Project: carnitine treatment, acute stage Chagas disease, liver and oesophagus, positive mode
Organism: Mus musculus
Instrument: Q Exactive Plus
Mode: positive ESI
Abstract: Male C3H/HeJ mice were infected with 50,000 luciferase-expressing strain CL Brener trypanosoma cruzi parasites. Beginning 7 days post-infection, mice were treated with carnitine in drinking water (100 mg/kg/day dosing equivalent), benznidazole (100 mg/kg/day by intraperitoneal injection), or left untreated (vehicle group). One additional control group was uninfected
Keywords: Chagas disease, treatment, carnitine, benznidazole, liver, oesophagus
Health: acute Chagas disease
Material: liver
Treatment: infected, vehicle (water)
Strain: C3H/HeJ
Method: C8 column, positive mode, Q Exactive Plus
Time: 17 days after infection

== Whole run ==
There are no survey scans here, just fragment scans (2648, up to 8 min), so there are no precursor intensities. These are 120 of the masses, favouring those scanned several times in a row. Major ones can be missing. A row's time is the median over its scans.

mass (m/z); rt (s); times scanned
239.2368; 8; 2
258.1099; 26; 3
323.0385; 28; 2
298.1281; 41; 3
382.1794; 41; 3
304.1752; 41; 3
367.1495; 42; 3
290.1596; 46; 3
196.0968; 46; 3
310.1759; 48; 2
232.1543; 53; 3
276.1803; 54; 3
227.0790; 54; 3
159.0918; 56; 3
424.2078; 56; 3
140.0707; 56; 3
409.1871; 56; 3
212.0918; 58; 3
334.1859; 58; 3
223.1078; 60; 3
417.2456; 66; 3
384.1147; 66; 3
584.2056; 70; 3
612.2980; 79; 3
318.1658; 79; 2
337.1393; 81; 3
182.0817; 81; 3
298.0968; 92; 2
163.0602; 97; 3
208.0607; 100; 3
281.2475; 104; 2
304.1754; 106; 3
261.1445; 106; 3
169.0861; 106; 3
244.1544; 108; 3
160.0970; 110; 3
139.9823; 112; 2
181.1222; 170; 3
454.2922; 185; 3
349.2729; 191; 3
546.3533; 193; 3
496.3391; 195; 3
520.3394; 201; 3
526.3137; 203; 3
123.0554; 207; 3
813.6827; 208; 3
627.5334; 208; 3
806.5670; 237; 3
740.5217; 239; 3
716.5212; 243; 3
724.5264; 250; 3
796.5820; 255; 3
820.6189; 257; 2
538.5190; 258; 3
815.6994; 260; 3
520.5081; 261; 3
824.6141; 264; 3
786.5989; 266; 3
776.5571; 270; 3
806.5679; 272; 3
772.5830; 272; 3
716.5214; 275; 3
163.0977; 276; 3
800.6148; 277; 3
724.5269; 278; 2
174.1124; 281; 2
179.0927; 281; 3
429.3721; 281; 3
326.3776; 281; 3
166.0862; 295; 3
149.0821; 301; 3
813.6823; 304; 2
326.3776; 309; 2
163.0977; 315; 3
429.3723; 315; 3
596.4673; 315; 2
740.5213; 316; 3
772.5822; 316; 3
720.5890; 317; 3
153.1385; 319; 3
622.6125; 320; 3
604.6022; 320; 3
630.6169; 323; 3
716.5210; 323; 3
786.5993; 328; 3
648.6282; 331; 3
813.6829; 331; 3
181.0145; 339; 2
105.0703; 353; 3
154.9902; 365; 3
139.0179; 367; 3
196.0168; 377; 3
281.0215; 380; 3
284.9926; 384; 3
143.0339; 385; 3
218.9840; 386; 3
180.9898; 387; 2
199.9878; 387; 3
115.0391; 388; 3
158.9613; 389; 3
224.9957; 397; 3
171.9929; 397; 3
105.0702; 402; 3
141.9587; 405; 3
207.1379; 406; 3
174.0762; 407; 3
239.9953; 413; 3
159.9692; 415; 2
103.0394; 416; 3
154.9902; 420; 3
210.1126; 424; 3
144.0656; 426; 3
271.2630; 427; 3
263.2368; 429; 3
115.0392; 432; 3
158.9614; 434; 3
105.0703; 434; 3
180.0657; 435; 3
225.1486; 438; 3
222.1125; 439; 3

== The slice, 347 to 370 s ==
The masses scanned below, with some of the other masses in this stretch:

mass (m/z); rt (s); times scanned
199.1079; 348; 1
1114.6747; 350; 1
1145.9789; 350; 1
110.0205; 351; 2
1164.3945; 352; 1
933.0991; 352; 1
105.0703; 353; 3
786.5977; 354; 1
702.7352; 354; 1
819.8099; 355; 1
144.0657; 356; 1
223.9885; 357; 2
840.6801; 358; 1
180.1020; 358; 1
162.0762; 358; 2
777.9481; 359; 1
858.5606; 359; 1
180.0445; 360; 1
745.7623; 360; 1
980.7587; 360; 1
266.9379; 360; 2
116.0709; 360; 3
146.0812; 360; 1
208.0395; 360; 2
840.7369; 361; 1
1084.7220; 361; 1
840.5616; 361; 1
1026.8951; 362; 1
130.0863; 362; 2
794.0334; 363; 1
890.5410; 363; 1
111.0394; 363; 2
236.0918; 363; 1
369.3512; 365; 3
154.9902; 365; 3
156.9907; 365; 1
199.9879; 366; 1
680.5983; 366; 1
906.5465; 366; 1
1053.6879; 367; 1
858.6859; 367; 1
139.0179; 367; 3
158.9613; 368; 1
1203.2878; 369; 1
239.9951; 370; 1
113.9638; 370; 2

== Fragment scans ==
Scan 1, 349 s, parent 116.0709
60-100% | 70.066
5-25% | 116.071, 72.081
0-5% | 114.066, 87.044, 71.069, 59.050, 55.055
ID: C5H10NO2+; most likely C5H9NO2 as [M+H]+. No structure assigned. Class: Carboxylic acids and derivatives.
Fragment ions:
  70.066 C4H8N+ (loss of CH2O2)
  72.081 C4H10N+ (loss of CO2)
Possible structures for C5H9NO2 [M+H]+ (probability):
  Proline, O=C(O)C1CCCN1: 34%
  2-imino-3-methylbutanoic acid, CC(C)C(=N)C(=O)O: 4%
  2-(prop-1-enylamino)acetic acid, CC=CNCC(=O)O: 3%
  other: 59%

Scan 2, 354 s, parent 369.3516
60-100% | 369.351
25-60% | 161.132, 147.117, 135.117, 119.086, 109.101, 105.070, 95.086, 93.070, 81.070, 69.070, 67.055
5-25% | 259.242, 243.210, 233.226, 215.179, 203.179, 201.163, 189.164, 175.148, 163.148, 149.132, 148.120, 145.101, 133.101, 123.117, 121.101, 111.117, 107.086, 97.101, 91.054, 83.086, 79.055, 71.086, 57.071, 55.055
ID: Ion formula C27H45+; adduct and structure open.
Fragment ions:
  55.055 C4H7+
  57.071 C4H9+
  67.055 C5H7+
  69.070 C5H9+
  71.086 C5H11+
  79.055 C6H7+
  81.070 C6H9+
  83.086 C6H11+
  91.054 C7H7+
  93.070 C7H9+
  95.086 C7H11+
  97.101 C7H13+
  105.070 C8H9+
  107.086 C8H11+
  109.101 C8H13+
  111.117 C8H15+
  119.086 C9H11+
  121.101 C9H13+
  123.117 C9H15+
  133.101 C10H13+
  135.117 C10H15+
  145.101 C11H13+
  147.117 C11H15+
  149.132 C11H17+
  161.132 C12H17+
  163.148 C12H19+
  175.148 C13H19+ (loss of C14H26)
  189.164 C14H21+ (loss of C13H24)
  203.179 C15H23+ (loss of C12H22)
  233.226 C17H29+ (loss of C10H16)
  259.242 C19H31+ (loss of C8H14)
  369.351 precursor

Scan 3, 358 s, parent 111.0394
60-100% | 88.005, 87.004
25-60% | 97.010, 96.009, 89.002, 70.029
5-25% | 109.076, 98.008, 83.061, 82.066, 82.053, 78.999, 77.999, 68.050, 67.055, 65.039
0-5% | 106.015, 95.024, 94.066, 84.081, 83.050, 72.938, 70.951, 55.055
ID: Unknown.

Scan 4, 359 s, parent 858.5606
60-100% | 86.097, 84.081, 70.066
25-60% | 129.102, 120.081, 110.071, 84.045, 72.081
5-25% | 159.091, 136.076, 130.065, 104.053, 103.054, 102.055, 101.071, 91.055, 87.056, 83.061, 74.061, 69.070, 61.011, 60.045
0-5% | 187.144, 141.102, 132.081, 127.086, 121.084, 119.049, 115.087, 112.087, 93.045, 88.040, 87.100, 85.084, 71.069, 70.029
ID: By mass alone: 159.091 C10H11N2+, 130.065 C9H8N+, 120.081 C8H10N+, 110.071 C5H8N3+, 103.054 C8H7+, 102.055 C4H8NO2+, 101.071 C4H9N2O+, 91.055 C7H7+, 87.056 C3H7N2O+, 86.097 C5H12N+, 84.081 C5H10N+, 84.045 C4H6NO+, 83.061 C4H7N2+, 74.061 C3H8NO+, 72.081 C4H10N+, 70.066 C4H8N+, 69.070 C5H9+, 60.045 C2H6NO+. Commonly read as 120.081 (phenylalanine immonium), 110.071 (histidine immonium), 86.097 (leucine or isoleucine immonium), though other structures fit.

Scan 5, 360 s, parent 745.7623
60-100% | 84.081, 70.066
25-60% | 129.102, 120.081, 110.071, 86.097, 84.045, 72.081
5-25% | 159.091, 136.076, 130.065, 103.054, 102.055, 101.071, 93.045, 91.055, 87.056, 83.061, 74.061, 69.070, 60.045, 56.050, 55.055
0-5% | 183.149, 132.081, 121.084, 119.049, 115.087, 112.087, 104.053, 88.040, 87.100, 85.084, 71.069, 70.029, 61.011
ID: By mass alone: 159.091 C10H11N2+, 130.065 C9H8N+, 120.081 C8H10N+, 110.071 C5H8N3+, 103.054 C8H7+, 102.055 C4H8NO2+, 101.071 C4H9N2O+, 93.045 C5H5N2+, 91.055 C7H7+, 87.056 C3H7N2O+, 86.097 C5H12N+, 84.081 C5H10N+, 84.045 C4H6NO+, 83.061 C4H7N2+, 74.061 C3H8NO+, 72.081 C4H10N+, 70.066 C4H8N+, 69.070 C5H9+, 60.045 C2H6NO+, 56.050 C3H6N+, 55.055 C4H7+. Commonly read as 120.081 (phenylalanine immonium), 110.071 (histidine immonium), 86.097 (leucine or isoleucine immonium), though other structures fit.

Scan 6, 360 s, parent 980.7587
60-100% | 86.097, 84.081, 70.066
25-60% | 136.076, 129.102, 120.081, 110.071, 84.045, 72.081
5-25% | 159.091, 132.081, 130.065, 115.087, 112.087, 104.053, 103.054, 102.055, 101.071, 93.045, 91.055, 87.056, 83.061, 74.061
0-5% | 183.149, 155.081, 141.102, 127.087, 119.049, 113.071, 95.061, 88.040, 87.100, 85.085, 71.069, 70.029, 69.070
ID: By mass alone: 159.091 C10H11N2+, 132.081 C9H10N+, 130.065 C9H8N+, 120.081 C8H10N+, 115.087 C5H11N2O+, 112.087 C5H10N3+, 110.071 C5H8N3+, 103.054 C8H7+, 102.055 C4H8NO2+, 101.071 C4H9N2O+, 93.045 C5H5N2+, 91.055 C7H7+, 87.056 C3H7N2O+, 86.097 C5H12N+, 84.081 C5H10N+, 84.045 C4H6NO+, 83.061 C4H7N2+, 74.061 C3H8NO+, 72.081 C4H10N+, 70.066 C4H8N+. Commonly read as 120.081 (phenylalanine immonium), 110.071 (histidine immonium), 86.097 (leucine or isoleucine immonium), though other structures fit.

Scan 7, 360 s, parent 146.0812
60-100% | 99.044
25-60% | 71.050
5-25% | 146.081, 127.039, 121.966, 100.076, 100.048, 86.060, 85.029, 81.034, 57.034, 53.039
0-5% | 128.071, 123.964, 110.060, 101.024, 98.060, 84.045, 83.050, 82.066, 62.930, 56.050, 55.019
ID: Tentative composition C6H12NO3+.
Fragment ions:
  53.039 C4H5+ (loss of C2H7NO3)
  55.019 C3H3O+ (loss of C3H9NO2)
  57.034 C3H5O+ (loss of C3H7NO2)
  71.050 C4H7O+ (loss of C2H5NO2)
  81.034 C5H5O+
  84.045 C4H6NO+ (loss of C2H6O2)
  85.029 C4H5O2+ (loss of C2H7NO)
  86.060 C4H8NO+ (loss of C2H4O2)
  99.044 C5H7O2+ (loss of CH5NO)
  100.076 C5H10NO+ (loss of CH2O2)
  128.071 C6H10NO2+ (loss of H2O)
  146.081 precursor

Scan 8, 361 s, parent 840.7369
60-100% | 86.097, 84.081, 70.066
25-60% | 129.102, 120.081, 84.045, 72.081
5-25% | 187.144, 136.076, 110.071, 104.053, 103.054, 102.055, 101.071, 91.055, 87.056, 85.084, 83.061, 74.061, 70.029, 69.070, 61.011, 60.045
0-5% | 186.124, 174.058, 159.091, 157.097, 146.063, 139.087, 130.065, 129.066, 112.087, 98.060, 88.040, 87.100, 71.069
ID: By mass alone: 120.081 C8H10N+, 110.071 C5H8N3+, 103.054 C8H7+, 102.055 C4H8NO2+, 101.071 C4H9N2O+, 91.055 C7H7+, 87.056 C3H7N2O+, 86.097 C5H12N+, 84.081 C5H10N+, 84.045 C4H6NO+, 83.061 C4H7N2+, 74.061 C3H8NO+, 72.081 C4H10N+, 70.066 C4H8N+, 70.029 C3H4NO+, 69.070 C5H9+, 60.045 C2H6NO+. Commonly read as 120.081 (phenylalanine immonium), 110.071 (histidine immonium), 86.097 (leucine or isoleucine immonium), though other structures fit.

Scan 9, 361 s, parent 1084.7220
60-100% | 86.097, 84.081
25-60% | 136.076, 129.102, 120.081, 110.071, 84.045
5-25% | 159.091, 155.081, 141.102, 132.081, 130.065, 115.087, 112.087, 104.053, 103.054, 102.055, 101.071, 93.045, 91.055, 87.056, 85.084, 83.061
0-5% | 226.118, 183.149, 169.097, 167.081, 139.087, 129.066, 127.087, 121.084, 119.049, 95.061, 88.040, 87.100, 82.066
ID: By mass alone: 159.091 C10H11N2+, 132.081 C9H10N+, 130.065 C9H8N+, 120.081 C8H10N+, 115.087 C5H11N2O+, 112.087 C5H10N3+, 110.071 C5H8N3+, 103.054 C8H7+, 102.055 C4H8NO2+, 101.071 C4H9N2O+, 93.045 C5H5N2+, 91.055 C7H7+, 87.056 C3H7N2O+, 86.097 C5H12N+, 84.081 C5H10N+, 84.045 C4H6NO+, 83.061 C4H7N2+. Commonly read as 120.081 (phenylalanine immonium), 110.071 (histidine immonium), 86.097 (leucine or isoleucine immonium), though other structures fit.

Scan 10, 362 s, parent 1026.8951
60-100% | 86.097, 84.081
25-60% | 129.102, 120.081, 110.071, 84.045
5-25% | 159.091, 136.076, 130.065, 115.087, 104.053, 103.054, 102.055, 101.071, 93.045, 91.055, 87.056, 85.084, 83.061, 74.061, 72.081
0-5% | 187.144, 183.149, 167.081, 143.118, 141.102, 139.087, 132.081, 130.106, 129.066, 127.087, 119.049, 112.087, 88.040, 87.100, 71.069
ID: By mass alone: 159.091 C10H11N2+, 130.065 C9H8N+, 120.081 C8H10N+, 115.087 C5H11N2O+, 110.071 C5H8N3+, 103.054 C8H7+, 102.055 C4H8NO2+, 101.071 C4H9N2O+, 93.045 C5H5N2+, 91.055 C7H7+, 87.056 C3H7N2O+, 86.097 C5H12N+, 84.081 C5H10N+, 84.045 C4H6NO+, 83.061 C4H7N2+, 74.061 C3H8NO+, 72.081 C4H10N+. Commonly read as 120.081 (phenylalanine immonium), 110.071 (histidine immonium), 86.097 (leucine or isoleucine immonium), though other structures fit.

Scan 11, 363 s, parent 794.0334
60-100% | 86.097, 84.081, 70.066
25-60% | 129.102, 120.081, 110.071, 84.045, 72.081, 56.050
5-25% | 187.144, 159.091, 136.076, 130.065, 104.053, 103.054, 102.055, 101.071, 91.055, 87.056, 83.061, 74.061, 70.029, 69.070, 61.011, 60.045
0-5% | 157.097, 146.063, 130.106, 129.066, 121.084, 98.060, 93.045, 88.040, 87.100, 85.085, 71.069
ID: By mass alone: 159.091 C10H11N2+, 130.065 C9H8N+, 120.081 C8H10N+, 110.071 C5H8N3+, 103.054 C8H7+, 102.055 C4H8NO2+, 101.071 C4H9N2O+, 91.055 C7H7+, 87.056 C3H7N2O+, 86.097 C5H12N+, 84.081 C5H10N+, 84.045 C4H6NO+, 83.061 C4H7N2+, 74.061 C3H8NO+, 72.081 C4H10N+, 70.066 C4H8N+, 70.029 C3H4NO+, 69.070 C5H9+, 60.045 C2H6NO+, 56.050 C3H6N+. Commonly read as 120.081 (phenylalanine immonium), 110.071 (histidine immonium), 86.097 (leucine or isoleucine immonium), though other structures fit.

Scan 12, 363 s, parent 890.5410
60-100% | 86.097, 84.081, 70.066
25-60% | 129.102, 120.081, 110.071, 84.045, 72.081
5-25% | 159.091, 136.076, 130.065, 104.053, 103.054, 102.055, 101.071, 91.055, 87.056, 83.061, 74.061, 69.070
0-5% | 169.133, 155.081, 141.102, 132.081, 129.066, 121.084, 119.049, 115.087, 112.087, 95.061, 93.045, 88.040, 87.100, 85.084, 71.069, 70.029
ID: By mass alone: 159.091 C10H11N2+, 130.065 C9H8N+, 120.081 C8H10N+, 110.071 C5H8N3+, 103.054 C8H7+, 102.055 C4H8NO2+, 101.071 C4H9N2O+, 91.055 C7H7+, 87.056 C3H7N2O+, 86.097 C5H12N+, 84.081 C5H10N+, 84.045 C4H6NO+, 83.061 C4H7N2+, 74.061 C3H8NO+, 72.081 C4H10N+, 70.066 C4H8N+, 69.070 C5H9+. Commonly read as 120.081 (phenylalanine immonium), 110.071 (histidine immonium), 86.097 (leucine or isoleucine immonium), though other structures fit.

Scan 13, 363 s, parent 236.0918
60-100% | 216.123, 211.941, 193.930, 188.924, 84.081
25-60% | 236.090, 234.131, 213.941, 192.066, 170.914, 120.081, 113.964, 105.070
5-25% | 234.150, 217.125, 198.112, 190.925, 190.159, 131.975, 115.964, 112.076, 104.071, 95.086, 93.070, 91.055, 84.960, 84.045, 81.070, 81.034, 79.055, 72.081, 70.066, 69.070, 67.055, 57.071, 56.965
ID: Tentative composition C12H14NO4+. This spectrum alone may not be enough to confirm it. Much of the strong signal is not assigned to this ion.

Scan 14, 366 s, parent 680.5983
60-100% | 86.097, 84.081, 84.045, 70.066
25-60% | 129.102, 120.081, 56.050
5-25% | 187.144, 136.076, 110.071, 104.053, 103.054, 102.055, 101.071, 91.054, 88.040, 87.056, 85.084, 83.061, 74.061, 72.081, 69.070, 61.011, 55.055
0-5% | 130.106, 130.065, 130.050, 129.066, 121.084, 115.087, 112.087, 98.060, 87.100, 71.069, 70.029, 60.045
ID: By mass alone: 120.081 C8H10N+, 110.071 C5H8N3+, 103.054 C8H7+, 102.055 C4H8NO2+, 101.071 C4H9N2O+, 91.054 C7H7+, 88.040 C3H6NO2+, 87.056 C3H7N2O+, 86.097 C5H12N+, 84.081 C5H10N+, 84.045 C4H6NO+, 83.061 C4H7N2+, 74.061 C3H8NO+, 72.081 C4H10N+, 70.066 C4H8N+, 69.070 C5H9+, 56.050 C3H6N+, 55.055 C4H7+. Commonly read as 120.081 (phenylalanine immonium), 110.071 (histidine immonium), 86.097 (leucine or isoleucine immonium), though other structures fit.

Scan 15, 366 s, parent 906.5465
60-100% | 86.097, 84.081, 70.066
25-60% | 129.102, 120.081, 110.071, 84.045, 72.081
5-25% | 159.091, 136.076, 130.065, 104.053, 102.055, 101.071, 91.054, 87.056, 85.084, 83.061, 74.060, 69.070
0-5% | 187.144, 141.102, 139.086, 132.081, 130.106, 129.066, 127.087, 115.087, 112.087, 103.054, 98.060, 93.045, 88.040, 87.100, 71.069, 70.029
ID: By mass alone: 159.091 C10H11N2+, 130.065 C9H8N+, 120.081 C8H10N+, 110.071 C5H8N3+, 102.055 C4H8NO2+, 101.071 C4H9N2O+, 91.054 C7H7+, 87.056 C3H7N2O+, 86.097 C5H12N+, 84.081 C5H10N+, 84.045 C4H6NO+, 83.061 C4H7N2+, 74.060 C3H8NO+, 72.081 C4H10N+, 70.066 C4H8N+, 69.070 C5H9+. Commonly read as 120.081 (phenylalanine immonium), 110.071 (histidine immonium), 86.097 (leucine or isoleucine immonium), though other structures fit.

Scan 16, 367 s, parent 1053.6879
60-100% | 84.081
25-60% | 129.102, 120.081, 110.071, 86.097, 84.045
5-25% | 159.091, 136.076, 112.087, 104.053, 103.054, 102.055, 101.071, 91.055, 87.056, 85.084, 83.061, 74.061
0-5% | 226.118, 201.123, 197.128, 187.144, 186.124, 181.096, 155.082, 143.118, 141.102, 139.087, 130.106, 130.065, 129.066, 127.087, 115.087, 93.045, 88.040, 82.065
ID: By mass alone: 159.091 C10H11N2+, 120.081 C8H10N+, 112.087 C5H10N3+, 110.071 C5H8N3+, 103.054 C8H7+, 102.055 C4H8NO2+, 101.071 C4H9N2O+, 91.055 C7H7+, 87.056 C3H7N2O+, 86.097 C5H12N+, 84.081 C5H10N+, 84.045 C4H6NO+, 83.061 C4H7N2+, 74.061 C3H8NO+. Commonly read as 120.081 (phenylalanine immonium), 110.071 (histidine immonium), 86.097 (leucine or isoleucine immonium), though other structures fit.

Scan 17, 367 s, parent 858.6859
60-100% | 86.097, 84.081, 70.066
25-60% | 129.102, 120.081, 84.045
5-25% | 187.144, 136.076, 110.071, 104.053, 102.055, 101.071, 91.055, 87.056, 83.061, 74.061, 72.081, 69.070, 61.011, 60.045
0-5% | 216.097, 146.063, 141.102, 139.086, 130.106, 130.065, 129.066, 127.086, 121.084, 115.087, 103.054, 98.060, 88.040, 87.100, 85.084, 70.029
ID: By mass alone: 120.081 C8H10N+, 110.071 C5H8N3+, 102.055 C4H8NO2+, 101.071 C4H9N2O+, 91.055 C7H7+, 87.056 C3H7N2O+, 86.097 C5H12N+, 84.081 C5H10N+, 84.045 C4H6NO+, 83.061 C4H7N2+, 74.061 C3H8NO+, 72.081 C4H10N+, 70.066 C4H8N+, 69.070 C5H9+, 60.045 C2H6NO+. Commonly read as 120.081 (phenylalanine immonium), 110.071 (histidine immonium), 86.097 (leucine or isoleucine immonium), though other structures fit.

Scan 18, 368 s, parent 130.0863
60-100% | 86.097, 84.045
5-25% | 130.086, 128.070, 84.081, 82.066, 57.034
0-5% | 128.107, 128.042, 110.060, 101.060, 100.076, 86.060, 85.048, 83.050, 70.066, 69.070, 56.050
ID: Ion formula C6H12NO2+; adduct and structure open.
Fragment ions:
  56.050 C3H6N+ (loss of C3H6O2)
  57.034 C3H5O+ (loss of C3H7NO)
  69.070 C5H9+ (loss of CH3NO2)
  82.066 C5H8N+ (loss of CH4O2)
  84.045 C4H6NO+ (loss of C2H6O)
  84.081 C5H10N+ (loss of CH2O2)
  86.097 C5H12N+ (loss of CO2)
  130.086 precursor

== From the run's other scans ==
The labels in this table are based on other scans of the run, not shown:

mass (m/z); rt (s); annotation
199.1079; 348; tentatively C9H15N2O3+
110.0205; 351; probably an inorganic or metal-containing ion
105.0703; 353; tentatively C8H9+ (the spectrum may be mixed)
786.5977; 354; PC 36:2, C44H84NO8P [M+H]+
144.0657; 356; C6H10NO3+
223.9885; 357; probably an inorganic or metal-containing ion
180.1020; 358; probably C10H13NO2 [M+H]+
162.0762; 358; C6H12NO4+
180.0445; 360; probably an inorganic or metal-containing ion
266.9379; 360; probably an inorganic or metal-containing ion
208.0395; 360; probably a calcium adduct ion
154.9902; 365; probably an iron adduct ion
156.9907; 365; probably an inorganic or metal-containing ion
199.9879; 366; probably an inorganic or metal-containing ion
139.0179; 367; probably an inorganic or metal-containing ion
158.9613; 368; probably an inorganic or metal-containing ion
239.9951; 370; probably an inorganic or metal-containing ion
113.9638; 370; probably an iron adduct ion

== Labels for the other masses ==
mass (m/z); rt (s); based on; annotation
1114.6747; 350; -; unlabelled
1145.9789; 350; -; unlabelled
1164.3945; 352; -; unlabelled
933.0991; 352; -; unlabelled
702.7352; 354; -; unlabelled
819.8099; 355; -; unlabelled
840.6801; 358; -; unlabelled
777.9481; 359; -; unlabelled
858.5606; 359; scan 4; unlabelled
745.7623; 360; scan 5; unlabelled
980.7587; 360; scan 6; unlabelled
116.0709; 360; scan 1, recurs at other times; probably C5H9NO2 [M+H]+ (perhaps background, or a peak's tail)
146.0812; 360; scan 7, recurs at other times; tentatively C6H12NO3+ (perhaps background, or a peak's tail)
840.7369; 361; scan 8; unlabelled
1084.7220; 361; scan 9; unlabelled
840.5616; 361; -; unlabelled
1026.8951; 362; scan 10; unlabelled
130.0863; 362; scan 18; C6H12NO2+
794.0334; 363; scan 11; unlabelled
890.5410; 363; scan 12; unlabelled
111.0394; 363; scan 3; unlabelled
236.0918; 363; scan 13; tentatively C12H14NO4+ (the spectrum may be mixed)
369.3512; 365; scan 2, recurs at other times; C27H45+ (perhaps background, or a peak's tail)
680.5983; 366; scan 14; unlabelled
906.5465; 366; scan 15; unlabelled
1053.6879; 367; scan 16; unlabelled
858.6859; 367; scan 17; unlabelled
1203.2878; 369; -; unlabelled